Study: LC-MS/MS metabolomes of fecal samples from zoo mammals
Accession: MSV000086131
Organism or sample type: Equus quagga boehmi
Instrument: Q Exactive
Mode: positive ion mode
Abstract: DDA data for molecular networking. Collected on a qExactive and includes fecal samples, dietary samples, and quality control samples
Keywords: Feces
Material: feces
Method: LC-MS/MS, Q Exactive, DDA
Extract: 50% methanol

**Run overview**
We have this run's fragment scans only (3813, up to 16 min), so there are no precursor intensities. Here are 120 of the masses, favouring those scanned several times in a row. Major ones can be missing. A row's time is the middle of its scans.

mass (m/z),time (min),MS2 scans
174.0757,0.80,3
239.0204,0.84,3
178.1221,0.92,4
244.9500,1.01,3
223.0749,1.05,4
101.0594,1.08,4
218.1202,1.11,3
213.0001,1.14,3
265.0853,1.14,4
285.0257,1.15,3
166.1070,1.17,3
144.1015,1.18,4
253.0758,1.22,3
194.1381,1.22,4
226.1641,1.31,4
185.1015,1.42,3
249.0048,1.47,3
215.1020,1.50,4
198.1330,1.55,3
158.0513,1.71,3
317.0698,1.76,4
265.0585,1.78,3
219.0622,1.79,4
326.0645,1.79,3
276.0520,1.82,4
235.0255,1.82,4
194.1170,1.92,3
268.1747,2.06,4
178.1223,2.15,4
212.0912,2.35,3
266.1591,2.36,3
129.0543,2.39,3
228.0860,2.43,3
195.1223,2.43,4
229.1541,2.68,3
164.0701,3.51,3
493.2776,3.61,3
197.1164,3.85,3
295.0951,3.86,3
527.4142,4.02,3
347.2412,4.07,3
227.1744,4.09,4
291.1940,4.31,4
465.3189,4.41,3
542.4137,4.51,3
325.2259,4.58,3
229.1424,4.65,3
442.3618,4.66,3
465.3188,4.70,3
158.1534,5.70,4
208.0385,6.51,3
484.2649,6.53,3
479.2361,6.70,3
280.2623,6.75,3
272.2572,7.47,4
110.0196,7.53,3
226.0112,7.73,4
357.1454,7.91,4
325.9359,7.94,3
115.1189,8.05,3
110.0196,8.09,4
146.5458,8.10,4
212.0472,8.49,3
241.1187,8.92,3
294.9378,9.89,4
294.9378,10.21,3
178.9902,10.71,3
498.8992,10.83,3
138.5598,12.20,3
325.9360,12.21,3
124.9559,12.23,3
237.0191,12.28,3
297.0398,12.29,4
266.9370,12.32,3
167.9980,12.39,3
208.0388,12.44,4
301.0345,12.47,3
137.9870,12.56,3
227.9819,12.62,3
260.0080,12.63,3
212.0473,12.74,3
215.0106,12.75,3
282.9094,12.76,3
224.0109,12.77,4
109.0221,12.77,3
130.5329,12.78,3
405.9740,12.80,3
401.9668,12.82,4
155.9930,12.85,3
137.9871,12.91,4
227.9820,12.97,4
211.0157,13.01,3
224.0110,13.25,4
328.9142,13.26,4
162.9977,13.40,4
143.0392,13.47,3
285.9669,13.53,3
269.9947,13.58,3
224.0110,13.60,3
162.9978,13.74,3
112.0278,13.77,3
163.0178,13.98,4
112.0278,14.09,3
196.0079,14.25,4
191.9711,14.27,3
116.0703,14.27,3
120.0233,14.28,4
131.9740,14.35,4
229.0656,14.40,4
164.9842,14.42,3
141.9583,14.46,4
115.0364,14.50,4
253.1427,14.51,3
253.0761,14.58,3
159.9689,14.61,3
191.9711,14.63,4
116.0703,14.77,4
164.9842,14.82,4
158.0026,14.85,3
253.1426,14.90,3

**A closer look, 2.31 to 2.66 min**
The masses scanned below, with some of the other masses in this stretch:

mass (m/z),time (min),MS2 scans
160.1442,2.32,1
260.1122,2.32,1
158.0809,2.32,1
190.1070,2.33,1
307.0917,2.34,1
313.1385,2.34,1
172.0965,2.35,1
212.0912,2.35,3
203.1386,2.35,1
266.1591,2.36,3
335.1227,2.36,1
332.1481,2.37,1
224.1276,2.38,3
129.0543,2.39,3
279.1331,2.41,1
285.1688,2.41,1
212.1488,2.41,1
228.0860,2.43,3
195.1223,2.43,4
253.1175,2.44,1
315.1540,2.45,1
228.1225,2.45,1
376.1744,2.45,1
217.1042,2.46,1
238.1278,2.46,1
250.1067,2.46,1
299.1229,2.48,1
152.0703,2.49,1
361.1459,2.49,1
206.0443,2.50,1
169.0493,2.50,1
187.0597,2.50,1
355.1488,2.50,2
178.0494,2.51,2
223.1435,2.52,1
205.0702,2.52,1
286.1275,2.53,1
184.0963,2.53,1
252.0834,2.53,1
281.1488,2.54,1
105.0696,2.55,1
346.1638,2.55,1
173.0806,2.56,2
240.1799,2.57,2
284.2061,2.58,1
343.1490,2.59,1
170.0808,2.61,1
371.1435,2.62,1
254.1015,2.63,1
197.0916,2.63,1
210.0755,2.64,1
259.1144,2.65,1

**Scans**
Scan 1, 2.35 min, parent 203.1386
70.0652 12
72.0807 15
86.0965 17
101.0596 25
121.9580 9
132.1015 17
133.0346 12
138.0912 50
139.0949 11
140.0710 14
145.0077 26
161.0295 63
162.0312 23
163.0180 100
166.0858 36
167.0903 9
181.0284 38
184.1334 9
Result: Ion formula C9H19N2O3+; adduct and structure open. A better scan would help confirm this. Some main peaks are unassigned, so the spectrum may be mixed.

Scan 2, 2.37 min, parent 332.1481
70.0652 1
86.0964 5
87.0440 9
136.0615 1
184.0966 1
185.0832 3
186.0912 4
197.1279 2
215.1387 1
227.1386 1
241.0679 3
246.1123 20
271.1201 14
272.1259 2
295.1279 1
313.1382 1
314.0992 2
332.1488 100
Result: Tentative composition C18H22NO5+. A better scan would help confirm this.
Peaks:
  70.0652 C4H8N+
  86.0964 C5H12N+
  87.0440 C4H7O2+
  184.0966 C9H14NO3+ (loss of C9H8O2)
  185.0832 C12H11NO+•
  186.0912 C12H12NO+ (loss of C6H10O4)
  246.1123 C14H16NO3+ (loss of C4H6O2)
  271.1201 C16H17NO3+•
  332.1488 C18H22NO5+ precursor

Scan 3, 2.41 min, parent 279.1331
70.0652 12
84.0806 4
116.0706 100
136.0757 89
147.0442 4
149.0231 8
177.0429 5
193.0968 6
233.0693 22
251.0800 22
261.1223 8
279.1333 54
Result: Likely formula C14H18N2O4 ([M+H]+, ion C14H19N2O4+). Likely class: Carboxylic acids and derivatives.
Peaks:
  70.0652 C4H8N+
  84.0806 C5H10N+ (loss of C9H9NO4)
  116.0706 C5H10NO2+ (loss of C9H9NO2)
  136.0757 C8H10NO+ (loss of C6H9NO3)
  147.0442 C9H7O2+ (loss of C5H12N2O2)
  149.0231 C8H5O3+ (loss of C6H14N2O)
  193.0968 C10H13N2O2+ (loss of C4H6O2)
  261.1223 C14H17N2O3+ (loss of H2O)
  279.1333 C14H19N2O4+ precursor

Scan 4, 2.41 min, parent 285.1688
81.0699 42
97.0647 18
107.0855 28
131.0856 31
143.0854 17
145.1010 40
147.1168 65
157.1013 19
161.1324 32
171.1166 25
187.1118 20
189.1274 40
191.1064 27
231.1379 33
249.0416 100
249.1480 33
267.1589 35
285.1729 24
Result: Likely formula C15H24O5 ([M+H]+, ion C15H25O5+).
Peaks:
  81.0699 C6H9+
  97.0647 C6H9O+ (loss of C9H16O4)
  107.0855 C8H11+ (loss of C7H14O5)
  131.0856 C10H11+
  143.0854 C11H11+
  145.1010 C11H13+
  147.1168 C11H15+ (loss of C4H10O5)
  157.1013 C12H13+
  161.1324 C12H17+ (loss of C3H8O5)
  171.1166 C13H15+
  187.1118 C13H15O+
  189.1274 C13H17O+
  191.1064 C12H15O2+
  231.1379 C15H19O2+ (loss of 3 H2O)
  249.1480 C15H21O3+ (loss of 2 H2O)
  267.1589 C15H23O4+ (loss of H2O)
  285.1729 C15H25O5+ precursor

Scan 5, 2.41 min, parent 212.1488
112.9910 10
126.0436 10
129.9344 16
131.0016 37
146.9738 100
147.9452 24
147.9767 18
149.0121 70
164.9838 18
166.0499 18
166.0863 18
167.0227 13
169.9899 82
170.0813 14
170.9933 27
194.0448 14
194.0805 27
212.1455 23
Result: Not annotated.

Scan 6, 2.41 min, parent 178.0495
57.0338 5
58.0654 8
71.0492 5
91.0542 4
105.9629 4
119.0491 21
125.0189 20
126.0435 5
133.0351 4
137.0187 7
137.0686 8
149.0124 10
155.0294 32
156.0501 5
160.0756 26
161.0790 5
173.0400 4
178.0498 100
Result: Ion formula C9H8NO3+; adduct and structure open. Possibly formed in the source.

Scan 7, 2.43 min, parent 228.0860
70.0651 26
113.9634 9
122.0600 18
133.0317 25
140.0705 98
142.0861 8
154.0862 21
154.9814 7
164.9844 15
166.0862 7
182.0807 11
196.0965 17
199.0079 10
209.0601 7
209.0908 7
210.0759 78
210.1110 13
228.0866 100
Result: Ion formula C10H14NO5+; adduct and structure open.
Peaks:
  70.0651 C4H8N+ (loss of C6H6O5)
  122.0600 C7H8NO+ (loss of C3H6O4)
  140.0705 C7H10NO2+ (loss of C3H4O3)
  142.0861 C7H12NO2+ (loss of C3H2O3)
  154.0862 C8H12NO2+ (loss of C2H2O3)
  166.0862 C9H12NO2+ (loss of CH2O3)
  182.0807 C9H12NO3+ (loss of CH2O2)
  210.0759 C10H12NO4+ (loss of H2O)
  228.0866 C10H14NO5+ precursor

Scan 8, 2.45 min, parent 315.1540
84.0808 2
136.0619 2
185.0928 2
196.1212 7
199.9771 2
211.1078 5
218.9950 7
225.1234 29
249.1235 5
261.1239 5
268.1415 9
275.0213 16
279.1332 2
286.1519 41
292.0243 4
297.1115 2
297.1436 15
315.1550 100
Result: Likely formula C14H22N2O6 ([M+H]+, ion C14H23N2O6+).
Peaks:
  84.0808 C5H10N+
  185.0928 C8H13N2O3+ (loss of C6H10O3)
  196.1212 C10H16N2O2+•
  211.1078 C10H15N2O3+ (loss of C4H8O3)
  225.1234 C11H17N2O3+ (loss of C3H6O3)
  249.1235 C13H17N2O3+
  261.1239 C14H17N2O3+ (loss of 3 H2O)
  268.1415 C13H20N2O4+•
  279.1332 C14H19N2O4+ (loss of 2 H2O)
  286.1519 C13H22N2O5+•
  297.1436 C14H21N2O5+ (loss of H2O)
  315.1550 C14H23N2O6+ precursor

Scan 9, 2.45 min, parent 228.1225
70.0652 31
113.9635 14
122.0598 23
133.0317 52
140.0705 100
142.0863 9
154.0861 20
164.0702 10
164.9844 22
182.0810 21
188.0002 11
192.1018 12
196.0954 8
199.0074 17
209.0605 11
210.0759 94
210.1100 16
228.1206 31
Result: Tentative composition C11H18NO4+. A better scan would help confirm this.

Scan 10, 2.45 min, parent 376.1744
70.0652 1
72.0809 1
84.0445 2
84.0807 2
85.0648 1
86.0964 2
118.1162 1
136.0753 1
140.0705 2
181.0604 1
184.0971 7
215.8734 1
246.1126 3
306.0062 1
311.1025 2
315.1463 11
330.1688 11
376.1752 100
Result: Tentative composition C20H26NO6+.
Possible structures for C20H25NO6 [M+H]+ (probability):
  N-{[(4-butyl-2-oxo-2H-chromen-7-yl)oxy]acetyl}-valine, CCCCc1cc(=O)oc2cc(OCC(=O)NC(C(=O)O)C(C)C)ccc12, p=13%
  CCCc1cc(=O)oc2c(C)c(OCC(=O)NC(C(=O)O)C(C)C)ccc12, p=11%
  CCCc1cc(=O)oc2c(C)c(OCC(=O)NC(CCC)C(=O)O)ccc12, p=8%
  CCCCc1cc(=O)oc2cc(OCC(=O)NC(CCC)C(=O)O)ccc12, p=7%
  CCc1cc(=O)oc2c(C)c(OCC(=O)NC(C(=O)O)C(C)CC)ccc12, p=5%
  something else, p=56%
Peaks:
  70.0652 C4H8N+
  72.0809 C4H10N+
  84.0445 C4H6NO+
  84.0807 C5H10N+
  85.0648 C5H9O+
  86.0964 C5H12N+
  136.0753 C8H10NO+
  140.0705 C7H10NO2+
  184.0971 C9H14NO3+ (loss of C11H12O3)
  246.1126 C14H16NO3+ (loss of C6H10O3)
  315.1463 C18H21NO4+•
  330.1688 C19H24NO4+ (loss of CH2O2)
  376.1752 C20H26NO6+ precursor

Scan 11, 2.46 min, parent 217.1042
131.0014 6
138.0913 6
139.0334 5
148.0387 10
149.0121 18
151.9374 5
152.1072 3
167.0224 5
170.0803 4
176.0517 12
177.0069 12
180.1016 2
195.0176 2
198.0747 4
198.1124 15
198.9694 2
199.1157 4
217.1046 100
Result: Tentative composition C8H18NaO5+. Another ion of the same compound would help confirm this.

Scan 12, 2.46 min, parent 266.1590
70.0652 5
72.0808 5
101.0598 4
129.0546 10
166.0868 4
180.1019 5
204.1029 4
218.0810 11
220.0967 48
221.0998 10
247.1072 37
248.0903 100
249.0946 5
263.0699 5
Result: Tentative composition C11H24NO6+. Another ion of the same compound would help confirm this. Some main peaks are unassigned, so the spectrum may be mixed.

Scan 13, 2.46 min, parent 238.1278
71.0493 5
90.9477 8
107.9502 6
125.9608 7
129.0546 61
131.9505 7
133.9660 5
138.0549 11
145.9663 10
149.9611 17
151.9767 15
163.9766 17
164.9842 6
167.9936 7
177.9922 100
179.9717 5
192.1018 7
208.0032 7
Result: Tentative composition C9H20NO6+. Another ion of the same compound would help confirm this. Some main peaks are unassigned, so the spectrum may be mixed.

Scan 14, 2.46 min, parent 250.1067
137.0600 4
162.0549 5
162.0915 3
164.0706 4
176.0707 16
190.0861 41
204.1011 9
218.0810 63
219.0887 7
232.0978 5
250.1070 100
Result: Ion formula C13H16NO4+; adduct and structure open.
Peaks:
  137.0600 C8H9O2+ (loss of C5H7NO2)
  162.0549 C9H8NO2+ (loss of C4H8O2)
  162.0915 C10H12NO+ (loss of C3H4O3)
  164.0706 C9H10NO2+ (loss of C4H6O2)
  176.0707 C10H10NO2+ (loss of C3H6O2)
  190.0861 C11H12NO2+ (loss of C2H4O2)
  204.1011 C12H14NO2+ (loss of CH2O2)
  218.0810 C12H12NO3+ (loss of CH4O)
  219.0887 C12H13NO3+•
  250.1070 C13H16NO4+ precursor

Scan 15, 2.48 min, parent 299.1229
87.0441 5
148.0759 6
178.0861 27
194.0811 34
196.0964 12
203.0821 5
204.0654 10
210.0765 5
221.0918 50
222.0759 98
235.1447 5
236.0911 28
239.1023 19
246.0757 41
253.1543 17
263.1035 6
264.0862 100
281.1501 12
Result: Ion formula C13H19N2O6+; adduct and structure open.
Peaks:
  87.0441 C4H7O2+
  148.0759 C9H10NO+ (loss of C4H9NO5)
  178.0861 C10H12NO2+ (loss of C3H7NO4)
  194.0811 C10H12NO3+ (loss of C3H7NO3)
  196.0964 C10H14NO3+ (loss of C3H5NO3)
  203.0821 C11H11N2O2+
  204.0654 C11H10NO3+
  210.0765 C10H12NO4+ (loss of C3H7NO2)
  221.0918 C11H13N2O3+ (loss of C2H6O3)
  222.0759 C11H12NO4+ (loss of C2H7NO2)
  236.0911 C12H14NO4+ (loss of CH5NO2)
  239.1023 C11H15N2O4+ (loss of C2H4O2)
  246.0757 C13H12NO4+ (loss of 2 H2O + NH3)
  263.1035 C13H15N2O4+ (loss of 2 H2O)
  264.0862 C13H14NO5+ (loss of H2O + NH3)

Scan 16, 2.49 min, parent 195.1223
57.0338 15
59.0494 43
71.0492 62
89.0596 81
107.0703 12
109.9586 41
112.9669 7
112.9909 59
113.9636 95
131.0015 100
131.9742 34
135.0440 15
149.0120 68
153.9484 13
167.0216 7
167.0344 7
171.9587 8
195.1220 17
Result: Tentative composition C8H19O5+. Some main peaks are unassigned, so the spectrum may be mixed.

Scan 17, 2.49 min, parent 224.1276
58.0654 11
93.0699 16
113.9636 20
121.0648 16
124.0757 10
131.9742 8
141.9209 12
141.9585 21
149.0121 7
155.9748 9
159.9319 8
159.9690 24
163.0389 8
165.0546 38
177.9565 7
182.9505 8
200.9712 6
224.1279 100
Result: Tentative composition C12H18NO3+. A better scan would help confirm this.

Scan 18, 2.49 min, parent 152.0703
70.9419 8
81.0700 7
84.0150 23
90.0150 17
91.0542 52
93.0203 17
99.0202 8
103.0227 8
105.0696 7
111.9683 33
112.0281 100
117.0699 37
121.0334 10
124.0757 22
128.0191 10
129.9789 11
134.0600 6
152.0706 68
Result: Tentative composition C8H10NO2+. A better scan would help confirm this. Some main peaks are unassigned, so the spectrum may be mixed.

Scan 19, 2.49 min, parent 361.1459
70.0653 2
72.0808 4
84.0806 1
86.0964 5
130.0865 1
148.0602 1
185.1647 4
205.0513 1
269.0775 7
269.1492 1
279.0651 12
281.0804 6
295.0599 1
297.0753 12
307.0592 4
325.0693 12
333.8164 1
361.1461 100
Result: Fragments with one fitting formula: 130.0865 C6H12NO2+, 86.0964 C5H12N+, 84.0806 C5H10N+, 72.0808 C4H10N+, 70.0653 C4H8N+.

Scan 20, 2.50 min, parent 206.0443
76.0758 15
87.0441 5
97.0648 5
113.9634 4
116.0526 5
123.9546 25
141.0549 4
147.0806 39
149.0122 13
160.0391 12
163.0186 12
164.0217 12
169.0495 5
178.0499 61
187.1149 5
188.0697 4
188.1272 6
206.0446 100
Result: Likely formula C10H7NO4 ([M+H]+, ion C10H8NO4+).

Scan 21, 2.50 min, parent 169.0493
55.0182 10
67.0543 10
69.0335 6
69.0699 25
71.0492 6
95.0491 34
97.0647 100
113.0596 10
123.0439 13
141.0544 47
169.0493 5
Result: Ion formula C8H9O4+; adduct and structure open.
Peaks:
  55.0182 C3H3O+ (loss of C5H6O3)
  67.0543 C5H7+ (loss of C3H2O4)
  69.0335 C4H5O+ (loss of C4H4O3)
  69.0699 C5H9+ (loss of C3O4)
  71.0492 C4H7O+ (loss of C4H2O3)
  95.0491 C6H7O+ (loss of C2H2O3)
  97.0647 C6H9O+ (loss of C2O3)
  113.0596 C6H9O2+ (loss of C2O2)
  123.0439 C7H7O2+ (loss of CH2O2)
  141.0544 C7H9O3+ (loss of CO)
  169.0493 C8H9O4+ precursor

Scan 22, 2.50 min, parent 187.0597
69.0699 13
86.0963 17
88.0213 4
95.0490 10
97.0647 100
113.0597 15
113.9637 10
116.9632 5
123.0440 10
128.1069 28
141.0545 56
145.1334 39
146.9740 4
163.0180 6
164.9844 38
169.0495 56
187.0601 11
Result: Mass differences fit H2O to 169.0495, CH2O2 to 141.0545, C2H2O3 to 113.0597. Fragments with one fitting formula: 169.0495 C8H9O4+, 141.0545 C7H9O3+, 123.0440 C7H7O2+, 113.0597 C6H9O2+, 97.0647 C6H9O+, 95.0490 C6H7O+, 69.0699 C5H9+.

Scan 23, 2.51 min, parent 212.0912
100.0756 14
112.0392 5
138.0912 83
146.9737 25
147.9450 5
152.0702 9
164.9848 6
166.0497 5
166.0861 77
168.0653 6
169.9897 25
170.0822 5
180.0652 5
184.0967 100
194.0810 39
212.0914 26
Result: Ion formula C10H14NO4+; adduct and structure open.
Peaks:
  100.0756 C5H10NO+ (loss of C5H4O3)
  112.0392 C5H6NO2+ (loss of C5H8O2)
  138.0912 C8H12NO+ (loss of C2H2O3)
  152.0702 C8H10NO2+ (loss of C2H4O2)
  166.0497 C8H8NO3+ (loss of C2H6O)
  166.0861 C9H12NO2+ (loss of CH2O2)
  168.0653 C8H10NO3+ (loss of C2H4O)
  180.0652 C9H10NO3+ (loss of CH4O)
  184.0967 C9H14NO3+ (loss of CO)
  194.0810 C10H12NO3+ (loss of H2O)
  212.0914 C10H14NO4+ precursor

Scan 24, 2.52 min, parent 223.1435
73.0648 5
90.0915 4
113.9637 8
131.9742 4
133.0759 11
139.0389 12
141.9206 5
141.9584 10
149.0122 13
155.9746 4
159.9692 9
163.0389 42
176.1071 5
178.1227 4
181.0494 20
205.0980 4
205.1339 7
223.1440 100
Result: Mass differences fit H2O to 205.1339. Fragments with one fitting formula: 133.0759 C8H9N2+, 90.0915 C4H12NO+, 73.0648 C4H9O+.

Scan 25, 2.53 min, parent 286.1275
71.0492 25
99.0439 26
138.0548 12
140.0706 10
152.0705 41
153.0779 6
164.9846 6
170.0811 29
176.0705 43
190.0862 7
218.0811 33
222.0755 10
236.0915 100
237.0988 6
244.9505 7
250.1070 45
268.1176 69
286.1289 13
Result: Likely formula C13H19NO6 ([M+H]+, ion C13H20NO6+).
Possible structures for C13H19NO6 [M+H]+ (probability):
  COC1=C(N2C(=O)CCC2CO)CC(O)(CO)CC1=O, p=10%
  something else, p=90%
Peaks:
  71.0492 C4H7O+
  99.0439 C5H7O2+ (loss of C8H13NO4)
  138.0548 C7H8NO2+ (loss of C6H12O4)
  140.0706 C7H10NO2+ (loss of C6H10O4)
  152.0705 C8H10NO2+ (loss of C5H10O4)
  170.0811 C8H12NO3+ (loss of C5H8O3)
  176.0705 C10H10NO2+
  190.0862 C11H12NO2+
  218.0811 C12H12NO3+
  222.0755 C11H12NO4+
  236.0915 C12H14NO4+
  250.1070 C13H16NO4+ (loss of 2 H2O)
  268.1176 C13H18NO5+ (loss of H2O)
  286.1289 C13H20NO6+ precursor

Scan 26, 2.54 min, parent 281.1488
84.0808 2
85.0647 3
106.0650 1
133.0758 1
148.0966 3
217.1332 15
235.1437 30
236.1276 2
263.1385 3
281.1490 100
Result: Likely formula C14H20N2O4 ([M+H]+, ion C14H21N2O4+).
Possible structures for C14H20N2O4 [M+H]+ (probability):
  O=C(CCc1cccnc1)NCCCCC(O)C(=O)O (in silico), p=9%
  CCC(C)C(N=Cc1c(CO)cnc(C)c1O)C(=O)O, p=6%
  something else, p=85%
Peaks:
  84.0808 C5H10N+ (loss of C9H11NO4)
  85.0647 C5H9O+ (loss of C9H12N2O3)
  106.0650 C7H8N+ (loss of C7H13NO4)
  133.0758 C8H9N2+ (loss of C6H12O4)
  148.0966 C6H14NO3+ (loss of C8H7NO)
  217.1332 C13H17N2O+ (loss of CH2O2 + H2O)
  235.1437 C13H19N2O2+ (loss of CH2O2)
  236.1276 C13H18NO3+ (loss of CH3NO)
  263.1385 C14H19N2O3+ (loss of H2O)
  281.1490 C14H21N2O4+ precursor

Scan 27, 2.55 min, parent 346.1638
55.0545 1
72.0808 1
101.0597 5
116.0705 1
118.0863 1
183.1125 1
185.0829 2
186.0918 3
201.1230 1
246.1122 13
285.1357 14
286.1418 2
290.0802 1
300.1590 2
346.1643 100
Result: C19H24NO5+ fits the precursor's mass; [M+H]+ of C19H23NO5. Structure not assigned.
Peaks:
  55.0545 C4H7+
  72.0808 C4H10N+
  101.0597 C5H9O2+
  116.0705 C5H10NO2+
  118.0863 C5H12NO2+
  185.0829 C12H11NO+•
  186.0918 C12H12NO+ (loss of C7H12O4)
  246.1122 C14H16NO3+ (loss of C5H8O2)
  285.1357 C17H19NO3+•
  300.1590 C18H22NO3+ (loss of CH2O2)
  346.1643 C19H24NO5+ precursor

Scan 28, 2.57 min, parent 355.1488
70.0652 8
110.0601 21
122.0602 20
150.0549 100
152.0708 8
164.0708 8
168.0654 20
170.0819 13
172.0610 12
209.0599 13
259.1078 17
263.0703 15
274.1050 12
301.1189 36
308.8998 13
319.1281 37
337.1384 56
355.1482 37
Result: Tentative composition C16H23N2O7+.
Peaks:
  70.0652 C4H8N+
  110.0601 C6H8NO+
  122.0602 C7H8NO+
  150.0549 C8H8NO2+
  152.0708 C8H10NO2+
  164.0708 C9H10NO2+ (loss of C7H13NO5)
  168.0654 C8H10NO3+ (loss of C8H13NO4)
  170.0819 C8H12NO3+ (loss of C8H11NO4)
  172.0610 C7H10NO4+ (loss of C9H13NO3)
  209.0599 C14H9O2+
  259.1078 C14H15N2O3+
  274.1050 C12H18O7+•
  301.1189 C16H17N2O4+ (loss of 3 H2O)
  319.1281 C16H19N2O5+ (loss of 2 H2O)
  337.1384 C16H21N2O6+ (loss of H2O)
  355.1482 C16H23N2O7+ precursor

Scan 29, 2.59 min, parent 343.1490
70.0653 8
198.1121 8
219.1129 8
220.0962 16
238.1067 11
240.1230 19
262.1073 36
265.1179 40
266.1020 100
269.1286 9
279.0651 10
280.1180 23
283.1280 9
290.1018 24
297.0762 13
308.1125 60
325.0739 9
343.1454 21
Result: Ion formula C15H23N2O7+; adduct and structure open.
Peaks:
  70.0653 C4H8N+
  198.1121 C10H16NO3+ (loss of C5H7NO4)
  219.1129 C12H15N2O2+ (loss of C3H8O5)
  220.0962 C12H14NO3+ (loss of C3H9NO4)
  238.1067 C12H16NO4+ (loss of C3H7NO3)
  240.1230 C12H18NO4+ (loss of C3H5NO3)
  262.1073 C14H16NO4+
  265.1179 C13H17N2O4+ (loss of C2H6O3)
  266.1020 C13H16NO5+ (loss of C2H7NO2)
  280.1180 C14H18NO5+ (loss of CH5NO2)
  283.1280 C13H19N2O5+ (loss of C2H4O2)
  290.1018 C15H16NO5+ (loss of 2 H2O + NH3)
  308.1125 C15H18NO6+ (loss of H2O + NH3)

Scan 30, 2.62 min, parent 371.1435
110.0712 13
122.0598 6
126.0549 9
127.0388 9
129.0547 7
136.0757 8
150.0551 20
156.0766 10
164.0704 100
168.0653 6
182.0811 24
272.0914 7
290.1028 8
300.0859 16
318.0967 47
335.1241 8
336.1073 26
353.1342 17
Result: Ion formula C16H23N2O8+; adduct and structure open.
Peaks:
  122.0598 C7H8NO+
  126.0549 C6H8NO2+
  127.0388 C6H7O3+
  129.0547 C6H9O3+
  136.0757 C8H10NO+
  150.0551 C8H8NO2+
  164.0704 C9H10NO2+
  168.0653 C8H10NO3+
  182.0811 C9H12NO3+ (loss of C7H11NO5)
  272.0914 C15H14NO4+
  290.1028 C15H16NO5+
  300.0859 C16H14NO5+
  318.0967 C16H16NO6+ (loss of 2 H2O + NH3)
  335.1241 C16H19N2O6+ (loss of 2 H2O)
  336.1073 C16H18NO7+ (loss of H2O + NH3)
  353.1342 C16H21N2O7+ (loss of H2O)

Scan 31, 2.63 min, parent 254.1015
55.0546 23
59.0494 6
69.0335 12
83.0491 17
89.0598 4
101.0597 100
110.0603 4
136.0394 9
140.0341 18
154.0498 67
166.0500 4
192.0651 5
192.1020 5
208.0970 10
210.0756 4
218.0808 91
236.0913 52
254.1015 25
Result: Likely formula C12H15NO5 ([M+H]+, ion C12H16NO5+).
Peaks:
  55.0546 C4H7+ (loss of C8H9NO5)
  59.0494 C3H7O+ (loss of C9H9NO4)
  69.0335 C4H5O+ (loss of C8H11NO4)
  83.0491 C5H7O+ (loss of C7H9NO4)
  89.0598 C4H9O2+ (loss of C8H7NO3)
  101.0597 C5H9O2+ (loss of C7H7NO3)
  110.0603 C6H8NO+ (loss of C6H8O4)
  136.0394 C7H6NO2+ (loss of C5H10O3)
  140.0341 C6H6NO3+ (loss of C6H10O2)
  154.0498 C7H8NO3+ (loss of C5H8O2)
  166.0500 C8H8NO3+ (loss of C4H8O2)
  192.0651 C10H10NO3+ (loss of C2H6O2)
  192.1020 C11H14NO2+ (loss of CH2O3)
  208.0970 C11H14NO3+ (loss of CH2O2)
  210.0756 C10H12NO4+ (loss of C2H4O)
  218.0808 C12H12NO3+ (loss of 2 H2O)
  236.0913 C12H14NO4+ (loss of H2O)
  254.1015 C12H16NO5+ precursor

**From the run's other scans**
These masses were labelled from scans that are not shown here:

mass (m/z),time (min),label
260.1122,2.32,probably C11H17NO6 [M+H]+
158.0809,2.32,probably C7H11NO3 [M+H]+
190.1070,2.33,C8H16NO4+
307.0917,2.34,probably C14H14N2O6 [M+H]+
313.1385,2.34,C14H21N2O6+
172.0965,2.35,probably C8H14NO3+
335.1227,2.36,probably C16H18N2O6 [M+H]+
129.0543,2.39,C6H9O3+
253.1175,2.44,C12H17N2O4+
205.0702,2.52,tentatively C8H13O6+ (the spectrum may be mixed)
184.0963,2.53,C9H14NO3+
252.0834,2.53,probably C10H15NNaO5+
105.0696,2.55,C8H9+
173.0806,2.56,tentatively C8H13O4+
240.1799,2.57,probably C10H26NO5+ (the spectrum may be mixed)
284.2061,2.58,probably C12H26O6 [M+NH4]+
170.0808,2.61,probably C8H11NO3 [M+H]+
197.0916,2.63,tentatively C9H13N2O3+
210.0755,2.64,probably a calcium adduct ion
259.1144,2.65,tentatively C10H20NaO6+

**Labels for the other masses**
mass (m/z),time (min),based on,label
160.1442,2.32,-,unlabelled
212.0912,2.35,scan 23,C10H14NO4+
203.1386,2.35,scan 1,probably C9H19N2O3+ (the spectrum may be mixed)
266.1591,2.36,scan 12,tentatively C11H24NO6+ (the spectrum may be mixed)
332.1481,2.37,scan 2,tentatively C18H22NO5+
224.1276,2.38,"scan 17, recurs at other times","tentatively C12H18NO3+ (perhaps background, or a peak's tail)"
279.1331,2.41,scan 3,probably C14H18N2O4 [M+H]+
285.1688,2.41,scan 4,probably C15H24O5 [M+H]+
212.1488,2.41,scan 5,unlabelled
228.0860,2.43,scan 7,C10H14NO5+
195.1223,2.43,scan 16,tentatively C8H19O5+ (the spectrum may be mixed)
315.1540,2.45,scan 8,probably C14H22N2O6 [M+H]+
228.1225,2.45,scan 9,tentatively C11H18NO4+
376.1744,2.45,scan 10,tentatively C20H26NO6+
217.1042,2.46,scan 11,tentatively C8H18NaO5+
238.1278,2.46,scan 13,tentatively C9H20NO6+ (the spectrum may be mixed)
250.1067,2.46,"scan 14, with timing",probably [M+H-2H2O]+ of the molecule that gives 286.1275 (C13H19NO6)
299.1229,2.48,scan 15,C13H19N2O6+
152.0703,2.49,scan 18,tentatively C8H10NO2+ (the spectrum may be mixed)
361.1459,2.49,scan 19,unlabelled
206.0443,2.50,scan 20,probably C10H7NO4 [M+H]+
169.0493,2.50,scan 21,C8H9O4+
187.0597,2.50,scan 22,unlabelled
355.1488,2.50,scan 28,tentatively C16H23N2O7+
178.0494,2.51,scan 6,probably C9H8NO3+
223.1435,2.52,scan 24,unlabelled
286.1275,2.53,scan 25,probably C13H19NO6 [M+H]+
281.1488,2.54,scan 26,probably C14H20N2O4 [M+H]+
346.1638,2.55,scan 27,probably C19H23NO5 [M+H]+
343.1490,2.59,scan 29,C15H23N2O7+
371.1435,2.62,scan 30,C16H23N2O8+
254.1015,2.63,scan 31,probably C12H15NO5 [M+H]+

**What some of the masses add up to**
- At 2.53 min, 2 masses probably come from one molecule, C13H19NO6: 286.1275 [M+H]+ and 250.1067 [M+H-2H2O]+.